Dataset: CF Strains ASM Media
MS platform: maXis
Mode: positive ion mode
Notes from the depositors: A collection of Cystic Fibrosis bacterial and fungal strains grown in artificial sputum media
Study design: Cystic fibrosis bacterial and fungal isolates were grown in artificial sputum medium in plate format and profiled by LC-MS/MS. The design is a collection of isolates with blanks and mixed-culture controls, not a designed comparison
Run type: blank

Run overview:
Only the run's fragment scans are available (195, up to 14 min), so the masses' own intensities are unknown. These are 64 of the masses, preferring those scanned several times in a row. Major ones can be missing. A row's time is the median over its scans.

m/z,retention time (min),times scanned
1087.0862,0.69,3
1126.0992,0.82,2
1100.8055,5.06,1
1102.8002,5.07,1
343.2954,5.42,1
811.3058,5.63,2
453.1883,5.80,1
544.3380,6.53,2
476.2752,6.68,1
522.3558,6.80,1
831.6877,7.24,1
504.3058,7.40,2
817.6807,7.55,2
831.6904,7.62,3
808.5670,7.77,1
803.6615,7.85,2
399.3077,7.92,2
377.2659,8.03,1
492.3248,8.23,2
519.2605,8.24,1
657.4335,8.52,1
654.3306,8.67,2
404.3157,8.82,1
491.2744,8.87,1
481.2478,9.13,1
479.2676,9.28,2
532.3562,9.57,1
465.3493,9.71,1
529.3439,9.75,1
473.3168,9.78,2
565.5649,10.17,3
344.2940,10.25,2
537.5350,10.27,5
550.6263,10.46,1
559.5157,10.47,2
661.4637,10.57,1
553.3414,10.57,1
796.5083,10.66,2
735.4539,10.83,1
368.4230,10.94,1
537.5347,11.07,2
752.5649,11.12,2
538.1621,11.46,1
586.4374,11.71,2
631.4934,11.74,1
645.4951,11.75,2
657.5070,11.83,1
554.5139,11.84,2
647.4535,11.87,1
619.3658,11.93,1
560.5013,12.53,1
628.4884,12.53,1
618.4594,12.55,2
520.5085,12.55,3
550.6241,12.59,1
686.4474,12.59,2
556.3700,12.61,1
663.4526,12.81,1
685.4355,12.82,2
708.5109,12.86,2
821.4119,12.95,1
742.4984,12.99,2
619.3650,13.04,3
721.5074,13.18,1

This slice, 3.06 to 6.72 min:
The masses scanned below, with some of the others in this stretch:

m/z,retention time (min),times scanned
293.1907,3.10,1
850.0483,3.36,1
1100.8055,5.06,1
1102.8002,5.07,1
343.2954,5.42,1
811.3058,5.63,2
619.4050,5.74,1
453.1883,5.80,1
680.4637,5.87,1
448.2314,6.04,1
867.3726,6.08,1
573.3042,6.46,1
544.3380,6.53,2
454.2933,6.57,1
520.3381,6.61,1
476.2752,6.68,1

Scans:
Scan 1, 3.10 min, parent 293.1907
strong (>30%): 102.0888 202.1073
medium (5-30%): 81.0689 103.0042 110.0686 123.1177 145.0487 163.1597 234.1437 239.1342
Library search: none. Formula: undetermined. Fragments with one fitting formula: 123.1177 C9H15+.

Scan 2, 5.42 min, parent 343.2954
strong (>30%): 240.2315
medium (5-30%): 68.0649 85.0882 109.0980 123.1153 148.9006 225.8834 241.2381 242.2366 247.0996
Composition C19H39N2O3+; not identified further.

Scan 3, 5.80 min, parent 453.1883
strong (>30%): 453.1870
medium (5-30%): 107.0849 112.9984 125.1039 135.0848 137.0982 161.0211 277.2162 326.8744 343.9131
Best ion formula, uncertain: C24H30NaO7+. A better scan would help confirm this.

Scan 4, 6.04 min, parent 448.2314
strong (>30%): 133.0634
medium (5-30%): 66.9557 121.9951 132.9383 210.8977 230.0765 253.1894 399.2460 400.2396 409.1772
Best ion formula, uncertain: C24H34NO7+. A better scan would help confirm this.

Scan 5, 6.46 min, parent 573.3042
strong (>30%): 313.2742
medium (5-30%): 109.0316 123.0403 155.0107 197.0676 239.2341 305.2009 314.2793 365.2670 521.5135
Likely the lipid LPI 16:0 (C25H49O12P, [M+H]+).
Annotated peaks: 155.0107 C3H8O5P+; 313.2742 C19H37O3+; 365.2670 C22H37O4+

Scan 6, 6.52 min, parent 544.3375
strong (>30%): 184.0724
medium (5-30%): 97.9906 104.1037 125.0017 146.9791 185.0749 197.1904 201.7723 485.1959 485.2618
Best ion formula, uncertain: C28H51NO7P+.

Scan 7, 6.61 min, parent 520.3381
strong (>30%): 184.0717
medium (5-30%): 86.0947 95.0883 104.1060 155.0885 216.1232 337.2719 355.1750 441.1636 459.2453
Likely the lipid LPC 18:2 (C26H50NO7P, [M+H]+).

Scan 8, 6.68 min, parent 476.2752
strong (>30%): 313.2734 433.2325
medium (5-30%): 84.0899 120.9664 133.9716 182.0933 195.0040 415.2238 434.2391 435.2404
Likely the lipid LPE 16:0 (C21H44NO7P, [M+Na]+).
Annotated peaks: 313.2734 C19H37O3+; 415.2238 C19H37NaO6P+; 433.2325 C19H39NaO7P+

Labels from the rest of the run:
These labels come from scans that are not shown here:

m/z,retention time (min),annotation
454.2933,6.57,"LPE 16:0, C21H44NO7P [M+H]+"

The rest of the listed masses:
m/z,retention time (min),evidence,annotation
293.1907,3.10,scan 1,no label
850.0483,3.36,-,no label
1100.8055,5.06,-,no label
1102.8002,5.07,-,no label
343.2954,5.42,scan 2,probably C19H39N2O3+
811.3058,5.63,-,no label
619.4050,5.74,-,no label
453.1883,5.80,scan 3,tentatively C24H30NaO7+
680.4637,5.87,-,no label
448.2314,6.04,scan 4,tentatively C24H34NO7+
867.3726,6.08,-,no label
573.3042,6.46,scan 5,"likely LPI 16:0, C25H49O12P [M+H]+"
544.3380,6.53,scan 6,tentatively C28H51NO7P+
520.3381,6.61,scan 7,"likely LPC 18:2, C26H50NO7P [M+H]+"
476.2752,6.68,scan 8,"likely LPE 16:0, C21H44NO7P [M+Na]+"